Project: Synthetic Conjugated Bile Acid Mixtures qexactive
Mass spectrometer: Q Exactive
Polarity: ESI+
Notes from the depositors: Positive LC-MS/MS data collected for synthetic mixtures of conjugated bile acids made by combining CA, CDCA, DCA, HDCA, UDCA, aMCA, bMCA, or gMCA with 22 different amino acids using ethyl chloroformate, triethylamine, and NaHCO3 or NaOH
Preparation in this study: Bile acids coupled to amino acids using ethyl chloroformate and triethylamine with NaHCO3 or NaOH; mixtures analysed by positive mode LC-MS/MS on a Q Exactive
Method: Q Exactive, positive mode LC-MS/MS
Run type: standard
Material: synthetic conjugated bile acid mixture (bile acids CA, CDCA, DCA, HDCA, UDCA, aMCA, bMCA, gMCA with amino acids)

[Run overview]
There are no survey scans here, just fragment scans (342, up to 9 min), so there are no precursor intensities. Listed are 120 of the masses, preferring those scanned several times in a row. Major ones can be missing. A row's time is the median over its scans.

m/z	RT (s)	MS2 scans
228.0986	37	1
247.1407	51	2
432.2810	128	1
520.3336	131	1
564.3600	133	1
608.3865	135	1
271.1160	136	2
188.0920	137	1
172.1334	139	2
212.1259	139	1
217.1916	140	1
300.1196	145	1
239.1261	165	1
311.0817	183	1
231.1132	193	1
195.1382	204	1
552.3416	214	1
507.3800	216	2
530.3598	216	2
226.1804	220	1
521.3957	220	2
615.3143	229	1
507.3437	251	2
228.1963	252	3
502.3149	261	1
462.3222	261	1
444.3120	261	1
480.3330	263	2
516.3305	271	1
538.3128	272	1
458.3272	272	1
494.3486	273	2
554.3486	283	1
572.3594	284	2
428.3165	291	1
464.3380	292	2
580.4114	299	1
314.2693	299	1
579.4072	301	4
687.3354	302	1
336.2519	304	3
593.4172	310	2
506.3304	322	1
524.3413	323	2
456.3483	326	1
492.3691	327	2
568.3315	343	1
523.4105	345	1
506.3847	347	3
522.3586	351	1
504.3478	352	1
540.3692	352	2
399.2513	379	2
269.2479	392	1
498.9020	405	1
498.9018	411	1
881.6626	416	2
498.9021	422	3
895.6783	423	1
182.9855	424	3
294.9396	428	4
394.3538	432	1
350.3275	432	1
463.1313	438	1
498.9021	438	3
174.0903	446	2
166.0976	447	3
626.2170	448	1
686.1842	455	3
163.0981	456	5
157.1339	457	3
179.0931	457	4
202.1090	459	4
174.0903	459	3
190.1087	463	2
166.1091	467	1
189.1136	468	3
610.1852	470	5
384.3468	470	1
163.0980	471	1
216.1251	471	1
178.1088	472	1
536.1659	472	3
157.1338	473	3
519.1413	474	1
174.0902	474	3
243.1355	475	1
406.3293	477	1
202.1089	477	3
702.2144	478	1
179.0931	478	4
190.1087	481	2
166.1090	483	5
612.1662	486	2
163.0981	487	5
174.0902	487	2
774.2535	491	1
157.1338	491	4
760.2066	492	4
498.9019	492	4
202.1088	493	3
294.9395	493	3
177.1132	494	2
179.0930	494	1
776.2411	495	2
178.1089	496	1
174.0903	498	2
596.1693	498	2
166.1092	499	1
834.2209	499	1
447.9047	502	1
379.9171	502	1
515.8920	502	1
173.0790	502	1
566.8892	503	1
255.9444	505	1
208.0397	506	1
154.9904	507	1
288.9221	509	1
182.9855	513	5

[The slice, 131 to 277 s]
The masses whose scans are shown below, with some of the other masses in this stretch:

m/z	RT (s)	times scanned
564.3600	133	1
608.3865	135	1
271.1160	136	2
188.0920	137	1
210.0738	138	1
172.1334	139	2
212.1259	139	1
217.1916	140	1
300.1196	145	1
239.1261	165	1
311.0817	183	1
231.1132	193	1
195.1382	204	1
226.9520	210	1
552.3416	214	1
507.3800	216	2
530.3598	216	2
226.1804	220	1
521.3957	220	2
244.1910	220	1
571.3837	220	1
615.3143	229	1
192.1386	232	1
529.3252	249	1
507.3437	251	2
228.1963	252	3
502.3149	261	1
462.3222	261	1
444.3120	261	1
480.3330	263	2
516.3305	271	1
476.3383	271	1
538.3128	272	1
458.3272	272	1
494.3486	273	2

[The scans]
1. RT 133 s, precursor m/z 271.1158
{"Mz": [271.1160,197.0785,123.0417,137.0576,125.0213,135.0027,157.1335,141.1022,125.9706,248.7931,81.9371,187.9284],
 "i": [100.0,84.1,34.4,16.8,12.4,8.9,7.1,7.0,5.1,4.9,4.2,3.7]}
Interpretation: Tentative composition C11H20NaO6+.
Peak formulas, by exact mass:
- 271.1160: C11H20NaO6+ precursor
- 197.0785: C8H14NaO4+ loss of C3H6O2
- 137.0576: C6H10NaO2+
- 125.0213: C4H6NaO3+
- 123.0417: C5H8NaO2+

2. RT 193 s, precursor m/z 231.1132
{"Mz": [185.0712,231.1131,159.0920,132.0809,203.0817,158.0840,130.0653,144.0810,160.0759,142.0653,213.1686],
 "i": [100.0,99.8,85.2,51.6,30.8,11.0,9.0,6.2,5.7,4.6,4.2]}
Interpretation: The ion is C13H15N2O2+.
Peak formulas, by exact mass:
- 231.1131: C13H15N2O2+ precursor
- 203.0817: C11H11N2O2+ loss of C2H4
- 185.0712: C11H9N2O+ loss of C2H6O
- 160.0759: C10H10NO+ loss of C3H5NO
- 159.0920: C10H11N2+ loss of C3H4O2
- 158.0840: C10H10N2+•
- 144.0810: C10H10N+ loss of C3H5NO2
- 142.0653: C10H8N+ loss of C3H7NO2
- 132.0809: C9H10N+ loss of C4H5NO2
- 130.0653: C9H8N+

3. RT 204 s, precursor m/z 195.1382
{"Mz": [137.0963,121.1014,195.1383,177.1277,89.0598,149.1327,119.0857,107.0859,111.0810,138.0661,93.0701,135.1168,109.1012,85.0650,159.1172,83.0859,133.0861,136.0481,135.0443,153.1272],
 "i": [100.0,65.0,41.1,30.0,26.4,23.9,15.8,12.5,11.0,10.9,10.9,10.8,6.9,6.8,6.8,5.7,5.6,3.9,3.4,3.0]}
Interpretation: The ion is C12H19O2+.
Peak formulas, by exact mass:
- 195.1383: C12H19O2+ precursor
- 177.1277: C12H17O+ loss of H2O
- 159.1172: C12H15+ loss of 2 H2O
- 149.1327: C11H17+ loss of CH2O2
- 137.0963: C9H13O+ loss of C3H6O
- 135.1168: C10H15+ loss of C2H4O2
- 121.1014: C9H13+ loss of C3H6O2
- 119.0857: C9H11+ loss of C3H8O2
- 111.0810: C7H11O+ loss of C5H8O
- 109.1012: C8H13+ loss of C4H6O2
- 107.0859: C8H11+ loss of C4H8O2
- 93.0701: C7H9+
- 85.0650: C5H9O+
- 83.0859: C6H11+

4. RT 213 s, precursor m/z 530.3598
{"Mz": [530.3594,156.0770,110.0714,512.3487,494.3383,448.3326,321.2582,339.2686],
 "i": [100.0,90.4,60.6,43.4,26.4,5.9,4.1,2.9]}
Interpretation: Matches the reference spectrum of His-DCA. Formula C30H47N3O5, ion [M+H]+, structure CC(CCC(=O)NC(Cc1c[nH]cn1)C(=O)O)C1CCC2C3CCC4CC(O)CCC4(C)C3CC(O)C12C. Ambiguous: His-CDCA (CC(CCC(=O)NC(Cc1c[nH]cn1)C(=O)O)C1CCC2C3C(O)CC4CC(O)CCC4(C)C3CCC12C) fits too.
Peak formulas, by exact mass:
- 530.3594: C30H48N3O5+ precursor
- 512.3487: C30H46N3O4+ loss of H2O
- 494.3383: C30H44N3O3+ loss of 2 H2O
- 448.3326: C29H42N3O+
- 339.2686: C24H35O+
- 321.2582: C24H33+
- 156.0770: C6H10N3O2+
- 110.0714: C5H8N3+

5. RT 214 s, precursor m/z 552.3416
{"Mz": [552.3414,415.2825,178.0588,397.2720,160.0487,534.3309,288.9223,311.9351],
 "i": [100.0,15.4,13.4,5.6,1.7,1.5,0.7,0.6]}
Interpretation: Appears at about the same time as scan 4, and together they fit one molecule, C30H47N3O5, as [M+H]+ there and [M+Na]+ here. Level 2: His-DCA | C30H47N3O5 | [M+Na]+ | C1CC2C3CCC4CC(O)CCC4(C)C3CC(O)C2(C)C1C(C)CCC(=O)NC(Cc1c[nH]cn1)C(=O)O.
Peak formulas, by exact mass:
- 552.3414: C30H47N3NaO5+ precursor
- 534.3309: C30H45N3NaO4+ loss of H2O
- 415.2825: C24H40NaO4+
- 397.2720: C24H38NaO3+
- 178.0588: C6H9N3NaO2+
- 160.0487: C6H7N3NaO+

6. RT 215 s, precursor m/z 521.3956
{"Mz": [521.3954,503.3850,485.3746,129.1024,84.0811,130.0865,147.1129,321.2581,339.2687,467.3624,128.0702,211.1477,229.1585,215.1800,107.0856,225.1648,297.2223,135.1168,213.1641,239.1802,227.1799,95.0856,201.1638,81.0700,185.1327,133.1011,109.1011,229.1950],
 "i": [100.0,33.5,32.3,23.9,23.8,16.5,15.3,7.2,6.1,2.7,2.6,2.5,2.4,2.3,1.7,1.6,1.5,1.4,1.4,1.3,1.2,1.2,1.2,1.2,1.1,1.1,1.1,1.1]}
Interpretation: Likely formula C30H52N2O5 ([M+H]+, ion C30H53N2O5+).
Peak formulas, by exact mass:
- 521.3954: C30H53N2O5+ precursor
- 503.3850: C30H51N2O4+ loss of H2O
- 485.3746: C30H49N2O3+ loss of 2 H2O
- 239.1802: C18H23+
- 229.1585: C16H21O+
- 225.1648: C17H21+
- 215.1800: C16H23+
- 213.1641: C16H21+
- 211.1477: C16H19+
- 147.1129: C6H15N2O2+
- 135.1168: C10H15+
- 130.0865: C6H12NO2+
- 129.1024: C6H13N2O+
- 128.0702: C6H10NO2+
- 107.0856: C8H11+
- 84.0811: C5H10N+

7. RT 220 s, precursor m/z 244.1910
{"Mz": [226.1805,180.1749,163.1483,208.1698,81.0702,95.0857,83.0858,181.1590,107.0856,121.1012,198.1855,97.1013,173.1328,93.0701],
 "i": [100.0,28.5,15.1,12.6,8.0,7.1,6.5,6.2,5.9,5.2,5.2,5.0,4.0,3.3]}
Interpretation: Likely formula C13H25NO3 ([M+H]+, ion C13H26NO3+). Class: Fatty Acyls.
Possible structures for C13H25NO3 [M+H]+ (probability):
- 0.21 13-amino-13-oxotridecanoic acid, NC(=O)CCCCCCCCCCCC(=O)O (in silico)
- 0.79 none of these
Peak formulas, by exact mass:
- 226.1805: C13H24NO2+ loss of H2O
- 208.1698: C13H22NO+ loss of 2 H2O
- 198.1855: C12H24NO+ loss of CH2O2
- 181.1590: C12H21O+ loss of CH5NO2
- 180.1749: C12H22N+ loss of CH2O2 + H2O
- 173.1328: C13H17+
- 163.1483: C12H19+
- 121.1012: C9H13+
- 107.0856: C8H11+
- 97.1013: C7H13+
- 95.0857: C7H11+
- 83.0858: C6H11+
- 81.0702: C6H9+

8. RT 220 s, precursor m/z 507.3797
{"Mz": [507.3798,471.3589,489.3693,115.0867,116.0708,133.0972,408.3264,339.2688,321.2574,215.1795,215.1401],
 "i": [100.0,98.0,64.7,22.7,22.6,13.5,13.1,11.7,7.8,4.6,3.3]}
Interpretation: Likely formula C29H50N2O5 ([M+H]+, ion C29H51N2O5+). Class: Steroids and steroid derivatives.
Peak formulas, by exact mass:
- 507.3798: C29H51N2O5+ precursor
- 489.3693: C29H49N2O4+ loss of H2O
- 471.3589: C29H47N2O3+ loss of 2 H2O
- 408.3264: C28H42NO+
- 215.1795: C16H23+
- 133.0972: C5H13N2O2+
- 116.0708: C5H10NO2+
- 115.0867: C5H11N2O+

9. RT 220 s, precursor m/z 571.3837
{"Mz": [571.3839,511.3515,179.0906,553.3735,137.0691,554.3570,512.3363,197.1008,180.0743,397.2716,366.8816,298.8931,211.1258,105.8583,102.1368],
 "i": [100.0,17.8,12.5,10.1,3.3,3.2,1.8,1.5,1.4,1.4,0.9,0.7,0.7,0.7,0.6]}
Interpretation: Likely formula C30H52N4O5 ([M+Na]+, ion C30H52N4NaO5+). Class: Steroids and steroid derivatives.
Possible structures for C30H52N4O5 [M+Na]+ (probability):
- 0.17 Arg-DCA, CC(CCC(=O)NC(CCCNC(=N)N)C(=O)O)C1CCC2C3CCC4CC(O)CCC4(C)C3CC(O)C12C
- 0.05 Arg-UDCA, CC(CCC(=O)NC(CCCNC(=N)N)C(=O)O)C1CCC2C3C(O)CC4CC(O)CCC4(C)C3CCC12C
- 0.03 CC(CCC(=O)NC(CCCN=C(N)N)C(=O)O)C1CCC2C3C(O)CC4CCCCC4(C)C3CC(O)C12C (in silico)
- 0.75 none of these
Peak formulas, by exact mass:
- 571.3839: C30H52N4NaO5+ precursor
- 554.3570: C30H49N3NaO5+ loss of NH3
- 553.3735: C30H50N4NaO4+ loss of H2O
- 512.3363: C29H47NNaO5+ loss of CH5N3
- 511.3515: C29H48N2NaO4+ loss of CH4N2O
- 397.2716: C24H38NaO3+
- 197.1008: C6H14N4NaO2+
- 180.0743: C6H11N3NaO2+
- 179.0906: C6H12N4NaO+
- 137.0691: C5H10N2NaO+

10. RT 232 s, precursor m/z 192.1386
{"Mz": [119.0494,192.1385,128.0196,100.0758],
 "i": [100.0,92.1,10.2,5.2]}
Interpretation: The ion is C12H18NO+. Class: Benzene and substituted derivatives.
Peak formulas, by exact mass:
- 192.1385: C12H18NO+ precursor
- 119.0494: C8H7O+ loss of C4H11N
- 100.0758: C5H10NO+ loss of C7H8

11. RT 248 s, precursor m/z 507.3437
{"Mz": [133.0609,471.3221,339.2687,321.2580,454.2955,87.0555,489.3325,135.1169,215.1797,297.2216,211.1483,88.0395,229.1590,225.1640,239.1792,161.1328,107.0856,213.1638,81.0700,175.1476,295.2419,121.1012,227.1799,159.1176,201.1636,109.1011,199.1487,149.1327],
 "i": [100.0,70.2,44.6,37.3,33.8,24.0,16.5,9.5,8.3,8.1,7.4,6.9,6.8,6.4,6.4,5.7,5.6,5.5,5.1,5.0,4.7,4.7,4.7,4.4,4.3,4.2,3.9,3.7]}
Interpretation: Asn-UDCA, CC(CCC(=O)NC(CC(N)=O)C(=O)O)C1CCC2C3C(O)CC4CC(O)CCC4(C)C3CCC12C or a close isomer (C28H46N2O6, [M+H]+).
Peak formulas, by exact mass:
- 489.3325: C28H45N2O5+ loss of H2O
- 471.3221: C28H43N2O4+ loss of 2 H2O
- 454.2955: C28H40NO4+ loss of 2 H2O + NH3
- 339.2687: C24H35O+
- 297.2216: C21H29O+
- 295.2419: C22H31+
- 239.1792: C18H23+
- 229.1590: C16H21O+
- 227.1799: C17H23+
- 225.1640: C17H21+
- 215.1797: C16H23+
- 213.1638: C16H21+
- 211.1483: C16H19+
- 201.1636: C15H21+
- 175.1476: C13H19+
- 161.1328: C12H17+
- 159.1176: C12H15+
- 135.1169: C10H15+
- 133.0609: C4H9N2O3+
- 121.1012: C9H13+
- 109.1011: C8H13+
- 107.0856: C8H11+
- 88.0395: C3H6NO2+
- 87.0555: C3H7N2O+
- 81.0700: C6H9+

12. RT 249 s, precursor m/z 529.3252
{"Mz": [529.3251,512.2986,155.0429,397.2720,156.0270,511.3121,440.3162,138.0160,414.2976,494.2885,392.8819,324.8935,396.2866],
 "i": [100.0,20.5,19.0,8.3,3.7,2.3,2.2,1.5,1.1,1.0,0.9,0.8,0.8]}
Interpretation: Comes out with scan 11, and together they fit one molecule, C28H46N2O6, as [M+H]+ there and [M+Na]+ here. Asn-UDCA, CC(CCC(=O)NC(CC(N)=O)C(=O)O)C1CCC2C3C(O)CC4CC(O)CCC4(C)C3CCC12C or a close isomer (C28H46N2O6, [M+Na]+). Class: Steroids and steroid derivatives.
Possible structures for C28H46N2O6 [M+Na]+ (probability):
- 0.13 Asn-UDCA, CC(CCC(=O)NC(CC(N)=O)C(=O)O)C1CCC2C3C(O)CC4CC(O)CCC4(C)C3CCC12C
- 0.87 none of these
Peak formulas, by exact mass:
- 529.3251: C28H46N2NaO6+ precursor
- 512.2986: C28H43NNaO6+ loss of NH3
- 440.3162: C28H42NO3+
- 414.2976: C24H41NNaO3+
- 397.2720: C24H38NaO3+
- 156.0270: C4H7NNaO4+
- 155.0429: C4H8N2NaO3+
- 138.0160: C4H5NNaO3+

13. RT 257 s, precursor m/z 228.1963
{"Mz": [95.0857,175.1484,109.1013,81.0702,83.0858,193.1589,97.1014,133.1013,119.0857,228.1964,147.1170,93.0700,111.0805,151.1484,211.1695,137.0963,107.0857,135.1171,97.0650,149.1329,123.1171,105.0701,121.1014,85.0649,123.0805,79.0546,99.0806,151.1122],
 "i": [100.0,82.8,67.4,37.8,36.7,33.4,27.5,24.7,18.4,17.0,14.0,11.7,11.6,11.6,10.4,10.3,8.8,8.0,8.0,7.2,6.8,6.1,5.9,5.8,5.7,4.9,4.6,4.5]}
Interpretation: The ion is C13H26NO2+. Class: Fatty Acyls.
Peak formulas, by exact mass:
- 228.1964: C13H26NO2+ precursor
- 211.1695: C13H23O2+ loss of NH3
- 193.1589: C13H21O+ loss of H2O + NH3
- 175.1484: C13H19+ loss of 2 H2O + NH3
- 151.1484: C11H19+ loss of C2H7NO2
- 151.1122: C10H15O+
- 149.1329: C11H17+
- 147.1170: C11H15+
- 135.1171: C10H15+
- 133.1013: C10H13+
- 123.1171: C9H15+
- 123.0805: C8H11O+
- 121.1014: C9H13+
- 119.0857: C9H11+
- 111.0805: C7H11O+
- 109.1013: C8H13+
- 107.0857: C8H11+
- 105.0701: C8H9+
- 99.0806: C6H11O+
- 97.1014: C7H13+
- 97.0650: C6H9O+
- 95.0857: C7H11+
- 93.0700: C7H9+
- 85.0649: C5H9O+
- 83.0858: C6H11+
- 81.0702: C6H9+
- 79.0546: C6H7+

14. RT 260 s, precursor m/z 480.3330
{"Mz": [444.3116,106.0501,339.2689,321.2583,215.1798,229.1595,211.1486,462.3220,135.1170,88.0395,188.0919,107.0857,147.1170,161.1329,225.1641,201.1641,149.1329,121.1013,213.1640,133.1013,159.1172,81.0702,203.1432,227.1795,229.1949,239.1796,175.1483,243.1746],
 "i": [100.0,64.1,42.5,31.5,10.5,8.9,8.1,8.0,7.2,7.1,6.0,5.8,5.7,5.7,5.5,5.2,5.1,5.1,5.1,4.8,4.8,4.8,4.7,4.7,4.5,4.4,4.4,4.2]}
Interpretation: Likely formula C27H45NO6 ([M+H]+, ion C27H46NO6+).
Peak formulas, by exact mass:
- 462.3220: C27H44NO5+ loss of H2O
- 444.3116: C27H42NO4+ loss of 2 H2O
- 339.2689: C24H35O+
- 321.2583: C24H33+
- 243.1746: C17H23O+
- 239.1796: C18H23+
- 229.1949: C17H25+
- 229.1595: C16H21O+
- 227.1795: C17H23+
- 225.1641: C17H21+
- 215.1798: C16H23+
- 213.1640: C16H21+
- 211.1486: C16H19+
- 203.1432: C14H19O+
- 201.1641: C15H21+
- 188.0919: C8H14NO4+
- 175.1483: C13H19+
- 161.1329: C12H17+
- 159.1172: C12H15+
- 149.1329: C11H17+
- 147.1170: C11H15+
- 135.1170: C10H15+
- 133.1013: C10H13+
- 121.1013: C9H13+
- 107.0857: C8H11+
- 106.0501: C3H8NO3+
- 88.0395: C3H6NO2+
- 81.0702: C6H9+

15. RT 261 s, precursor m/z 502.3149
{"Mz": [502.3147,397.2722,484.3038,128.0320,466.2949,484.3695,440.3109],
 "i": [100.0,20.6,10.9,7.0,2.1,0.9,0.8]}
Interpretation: Appears at about the same time as scan 14, and together they fit one molecule, C27H45NO6, as [M+H]+ there and [M+Na]+ here. So this ion is probably C27H45NNaO6+.
Peak formulas, by exact mass:
- 502.3147: C27H45NNaO6+ precursor
- 484.3038: C27H43NNaO5+ loss of H2O
- 397.2722: C24H38NaO3+
- 128.0320: C3H7NNaO3+

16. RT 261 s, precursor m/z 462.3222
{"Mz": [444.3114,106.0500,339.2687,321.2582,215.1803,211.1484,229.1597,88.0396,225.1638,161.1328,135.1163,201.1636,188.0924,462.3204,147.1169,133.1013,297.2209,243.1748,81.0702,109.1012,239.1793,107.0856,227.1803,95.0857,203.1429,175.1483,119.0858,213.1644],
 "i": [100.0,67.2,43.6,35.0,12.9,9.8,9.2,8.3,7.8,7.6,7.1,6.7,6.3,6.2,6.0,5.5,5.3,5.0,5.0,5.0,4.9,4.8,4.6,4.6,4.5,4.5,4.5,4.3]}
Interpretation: Comes out with scan 14, and the two masses fit one molecule, C27H45NO6, as [M+H]+ there and [M+H-H2O]+ here. Ser-CDCA, CC(CCC(=O)NC(CO)C(=O)O)C1CCC2C3C(O)CC4CC(O)CCC4(C)C3CCC12C or a close isomer (C27H45NO6, [M+H-H2O]+). Class: Steroids and steroid derivatives.
Peak formulas, by exact mass:
- 462.3204: C27H44NO5+ precursor
- 444.3114: C27H42NO4+ loss of H2O
- 339.2687: C24H35O+
- 321.2582: C24H33+
- 297.2209: C21H29O+
- 243.1748: C17H23O+
- 239.1793: C18H23+
- 229.1597: C16H21O+
- 227.1803: C17H23+
- 225.1638: C17H21+
- 215.1803: C16H23+
- 213.1644: C16H21+
- 211.1484: C16H19+
- 203.1429: C14H19O+
- 201.1636: C15H21+
- 188.0924: C8H14NO4+
- 175.1483: C13H19+
- 161.1328: C12H17+
- 147.1169: C11H15+
- 135.1163: C10H15+
- 133.1013: C10H13+
- 119.0858: C9H11+
- 109.1012: C8H13+
- 107.0856: C8H11+
- 106.0500: C3H8NO3+
- 95.0857: C7H11+
- 88.0396: C3H6NO2+
- 81.0702: C6H9+

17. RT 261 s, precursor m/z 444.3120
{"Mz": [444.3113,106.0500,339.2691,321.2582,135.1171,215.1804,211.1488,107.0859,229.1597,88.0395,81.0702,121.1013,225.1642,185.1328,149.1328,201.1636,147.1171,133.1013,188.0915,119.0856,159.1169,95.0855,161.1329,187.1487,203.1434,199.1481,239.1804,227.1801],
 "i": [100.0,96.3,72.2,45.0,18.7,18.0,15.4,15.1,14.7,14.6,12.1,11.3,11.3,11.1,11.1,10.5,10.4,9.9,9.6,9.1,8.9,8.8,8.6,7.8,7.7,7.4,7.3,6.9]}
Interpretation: Appears at about the same time as scan 16, and the two masses fit one molecule, C27H45NO6, as [M+H-H2O]+ there and [M+H-2H2O]+ here. So this ion is probably C27H42NO4+.
Peak formulas, by exact mass:
- 444.3113: C27H42NO4+ precursor
- 339.2691: C24H35O+
- 321.2582: C24H33+
- 239.1804: C18H23+
- 229.1597: C16H21O+
- 227.1801: C17H23+
- 225.1642: C17H21+
- 215.1804: C16H23+
- 211.1488: C16H19+
- 203.1434: C14H19O+
- 201.1636: C15H21+
- 199.1481: C15H19+
- 188.0915: C8H14NO4+
- 187.1487: C14H19+
- 185.1328: C14H17+
- 161.1329: C12H17+
- 159.1169: C12H15+
- 149.1328: C11H17+
- 147.1171: C11H15+
- 135.1171: C10H15+
- 133.1013: C10H13+
- 121.1013: C9H13+
- 119.0856: C9H11+
- 107.0859: C8H11+
- 106.0500: C3H8NO3+
- 95.0855: C7H11+
- 88.0395: C3H6NO2+
- 81.0702: C6H9+

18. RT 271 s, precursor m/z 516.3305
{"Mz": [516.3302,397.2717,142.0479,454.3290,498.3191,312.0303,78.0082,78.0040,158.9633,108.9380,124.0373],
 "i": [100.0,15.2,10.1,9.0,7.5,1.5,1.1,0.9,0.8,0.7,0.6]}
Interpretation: Thr-DCA, C28H47NO6, [M+Na]+, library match (level 2). SMILES C1CC2(C)C(CCC3C2CC(O)C2(C)C(C(C)CCC(=O)NC(C(=O)O)C(C)O)CCC32)CC1O No standard was run, so an isomer is possible.
Peak formulas, by exact mass:
- 516.3302: C28H47NNaO6+ precursor
- 498.3191: C28H45NNaO5+ loss of H2O
- 454.3290: C27H45NNaO3+ loss of CH2O3
- 397.2717: C24H38NaO3+
- 142.0479: C4H9NNaO3+
- 124.0373: C4H7NNaO2+

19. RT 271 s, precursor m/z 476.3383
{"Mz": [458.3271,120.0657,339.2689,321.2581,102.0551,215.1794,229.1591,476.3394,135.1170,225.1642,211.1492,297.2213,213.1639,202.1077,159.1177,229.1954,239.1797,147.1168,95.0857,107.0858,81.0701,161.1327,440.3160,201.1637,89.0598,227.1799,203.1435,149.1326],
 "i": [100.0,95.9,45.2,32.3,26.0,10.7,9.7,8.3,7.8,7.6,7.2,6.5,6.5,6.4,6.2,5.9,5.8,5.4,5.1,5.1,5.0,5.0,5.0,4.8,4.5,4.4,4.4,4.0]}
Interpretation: The ion is C28H46NO5+. Class: Steroids and steroid derivatives.
Peak formulas, by exact mass:
- 476.3394: C28H46NO5+ precursor
- 458.3271: C28H44NO4+ loss of H2O
- 440.3160: C28H42NO3+ loss of 2 H2O
- 339.2689: C24H35O+
- 297.2213: C21H29O+
- 239.1797: C18H23+
- 229.1954: C17H25+
- 229.1591: C16H21O+
- 227.1799: C17H23+
- 225.1642: C17H21+
- 215.1794: C16H23+
- 213.1639: C16H21+
- 211.1492: C16H19+
- 203.1435: C14H19O+
- 202.1077: C9H16NO4+
- 201.1637: C15H21+
- 161.1327: C12H17+
- 159.1177: C12H15+
- 149.1326: C11H17+
- 147.1168: C11H15+
- 135.1170: C10H15+
- 120.0657: C4H10NO3+
- 107.0858: C8H11+
- 102.0551: C4H8NO2+
- 95.0857: C7H11+
- 81.0701: C6H9+

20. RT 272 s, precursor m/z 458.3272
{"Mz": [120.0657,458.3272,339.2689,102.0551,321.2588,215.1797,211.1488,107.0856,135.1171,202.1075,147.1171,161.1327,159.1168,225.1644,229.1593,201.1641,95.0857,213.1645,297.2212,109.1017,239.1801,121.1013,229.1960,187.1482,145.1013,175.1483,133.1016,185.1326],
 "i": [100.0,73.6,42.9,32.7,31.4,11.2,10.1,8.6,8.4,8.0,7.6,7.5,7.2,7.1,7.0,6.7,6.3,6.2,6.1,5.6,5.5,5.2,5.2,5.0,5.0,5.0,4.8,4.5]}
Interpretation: The ion is C28H44NO4+. Class: Steroids and steroid derivatives.
Peak formulas, by exact mass:
- 458.3272: C28H44NO4+ precursor
- 339.2689: C24H35O+
- 321.2588: C24H33+
- 297.2212: C21H29O+
- 239.1801: C18H23+
- 229.1960: C17H25+
- 229.1593: C16H21O+
- 225.1644: C17H21+
- 215.1797: C16H23+
- 213.1645: C16H21+
- 211.1488: C16H19+
- 202.1075: C9H16NO4+
- 201.1641: C15H21+
- 187.1482: C14H19+
- 185.1326: C14H17+
- 175.1483: C13H19+
- 161.1327: C12H17+
- 159.1168: C12H15+
- 147.1171: C11H15+
- 145.1013: C11H13+
- 135.1171: C10H15+
- 133.1016: C10H13+
- 121.1013: C9H13+
- 120.0657: C4H10NO3+
- 109.1017: C8H13+
- 107.0856: C8H11+
- 102.0551: C4H8NO2+
- 95.0857: C7H11+

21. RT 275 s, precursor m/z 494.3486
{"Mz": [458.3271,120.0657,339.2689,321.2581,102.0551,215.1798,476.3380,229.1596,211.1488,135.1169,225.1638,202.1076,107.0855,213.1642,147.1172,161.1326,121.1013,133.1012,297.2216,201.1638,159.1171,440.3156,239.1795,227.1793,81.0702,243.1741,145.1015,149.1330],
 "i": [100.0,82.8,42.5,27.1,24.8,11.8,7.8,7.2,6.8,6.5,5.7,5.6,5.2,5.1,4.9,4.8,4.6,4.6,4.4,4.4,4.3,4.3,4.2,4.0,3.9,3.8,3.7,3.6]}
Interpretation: Elutes with scan 18, and together they fit one molecule, C28H47NO6, as [M+Na]+ there and [M+H]+ here. [M+H]+, C28H47NO6, CC(O)C(NC(=O)CCC(C)C1CCC2C3CCC4CC(O)CCC4(C)C3CC(O)C12C)C(=O)O, Thr-DCA [level 2] The spectrum does not separate it from Thr-HDCA (CC(O)C(NC(=O)CCC(C)C1CCC2C3CC(O)C4CC(O)CCC4(C)C3CCC12C)C(=O)O).
Peak formulas, by exact mass:
- 476.3380: C28H46NO5+ loss of H2O
- 458.3271: C28H44NO4+ loss of 2 H2O
- 440.3156: C28H42NO3+ loss of 3 H2O
- 243.1741: C17H23O+
- 239.1795: C18H23+
- 229.1596: C16H21O+
- 227.1793: C17H23+
- 225.1638: C17H21+
- 215.1798: C16H23+
- 213.1642: C16H21+
- 211.1488: C16H19+
- 202.1076: C9H16NO4+
- 201.1638: C15H21+
- 161.1326: C12H17+
- 159.1171: C12H15+
- 149.1330: C11H17+
- 147.1172: C11H15+
- 145.1015: C11H13+
- 135.1169: C10H15+
- 133.1012: C10H13+
- 121.1013: C9H13+
- 120.0657: C4H10NO3+
- 107.0855: C8H11+
- 102.0551: C4H8NO2+
- 81.0702: C6H9+

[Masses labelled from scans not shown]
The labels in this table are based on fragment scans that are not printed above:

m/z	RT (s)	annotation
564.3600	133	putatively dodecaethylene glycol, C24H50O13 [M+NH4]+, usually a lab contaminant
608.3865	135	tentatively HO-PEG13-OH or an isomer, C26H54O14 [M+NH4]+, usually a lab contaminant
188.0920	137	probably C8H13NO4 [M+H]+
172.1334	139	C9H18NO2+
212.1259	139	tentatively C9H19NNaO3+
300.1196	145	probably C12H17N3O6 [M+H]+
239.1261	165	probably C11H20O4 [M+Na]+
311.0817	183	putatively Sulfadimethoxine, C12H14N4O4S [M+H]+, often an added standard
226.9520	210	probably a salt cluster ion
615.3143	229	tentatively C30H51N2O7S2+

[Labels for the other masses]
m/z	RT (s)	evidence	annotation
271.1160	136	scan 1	tentatively C11H20NaO6+
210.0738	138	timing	probably [M+Na]+ of the molecule that gives 188.0920 (C8H13NO4)
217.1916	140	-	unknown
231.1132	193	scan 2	C13H15N2O2+
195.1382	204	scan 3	C12H19O2+
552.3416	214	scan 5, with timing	probably [M+Na]+ of the molecule that gives 530.3598 (putatively His-DCA or an isomer)
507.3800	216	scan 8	probably C29H50N2O5 [M+H]+
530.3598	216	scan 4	putatively His-DCA or an isomer, C30H47N3O5 [M+H]+
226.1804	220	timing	probably [M+H-H2O]+ of the molecule that gives 244.1910 (C13H25NO3)
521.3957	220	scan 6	probably C30H52N2O5 [M+H]+
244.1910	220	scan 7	probably C13H25NO3 [M+H]+
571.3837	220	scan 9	probably C30H52N4O5 [M+Na]+
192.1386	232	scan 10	C12H18NO+
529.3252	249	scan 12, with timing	probably [M+Na]+ of the molecule that gives 507.3437 (Asn-UDCA or an isomer)
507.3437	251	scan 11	Asn-UDCA or an isomer, C28H46N2O6 [M+H]+
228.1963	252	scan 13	C13H26NO2+
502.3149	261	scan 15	probably C27H45NO6 [M+Na]+
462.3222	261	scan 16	Ser-CDCA or an isomer, C27H45NO6 [M+H-H2O]+
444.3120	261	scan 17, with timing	probably [M+H-2H2O]+ of the molecule that gives 462.3222 (Ser-CDCA or an isomer)
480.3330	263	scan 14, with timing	probably [M+H]+ of the molecule that gives 462.3222 (Ser-CDCA or an isomer)
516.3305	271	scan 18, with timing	probably [M+Na]+ of the molecule that gives 494.3486 (putatively Thr-DCA or an isomer)
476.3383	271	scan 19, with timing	probably [M+H-H2O]+ of the molecule that gives 494.3486 (putatively Thr-DCA or an isomer)
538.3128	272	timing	probably [M+2Na-H]+ of the molecule that gives 494.3486 (putatively Thr-DCA or an isomer)
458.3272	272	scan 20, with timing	probably [M+H-2H2O]+ of the molecule that gives 494.3486 (putatively Thr-DCA or an isomer)
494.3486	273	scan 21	putatively Thr-DCA or an isomer, C28H47NO6 [M+H]+

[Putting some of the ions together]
- At 137 s, 2 masses probably come from one molecule, C8H13NO4: 188.0920 [M+H]+ and 210.0738 [M+Na]+.
- At 216 s, 2 masses probably come from one molecule, putatively His-DCA or an isomer (C30H47N3O5): 530.3598 [M+H]+ and 552.3416 [M+Na]+.
- At 220 s, 2 masses probably come from one molecule, C13H25NO3: 244.1910 [M+H]+ and 226.1804 [M+H-H2O]+.
- At 251 s, 2 masses probably come from one molecule, Asn-UDCA or an isomer (C28H46N2O6): 507.3437 [M+H]+ and 529.3252 [M+Na]+.
- At 261 s, 3 masses probably come from one molecule, Ser-CDCA or an isomer (C27H45NO6): 462.3222 [M+H-H2O]+, 480.3330 [M+H]+ and 444.3120 [M+H-2H2O]+.
- At 273 s, 5 masses probably come from one molecule, putatively Thr-DCA or an isomer (C28H47NO6): 494.3486 [M+H]+, 516.3305 [M+Na]+, 476.3383 [M+H-H2O]+, 458.3272 [M+H-2H2O]+ and 538.3128 [M+2Na-H]+.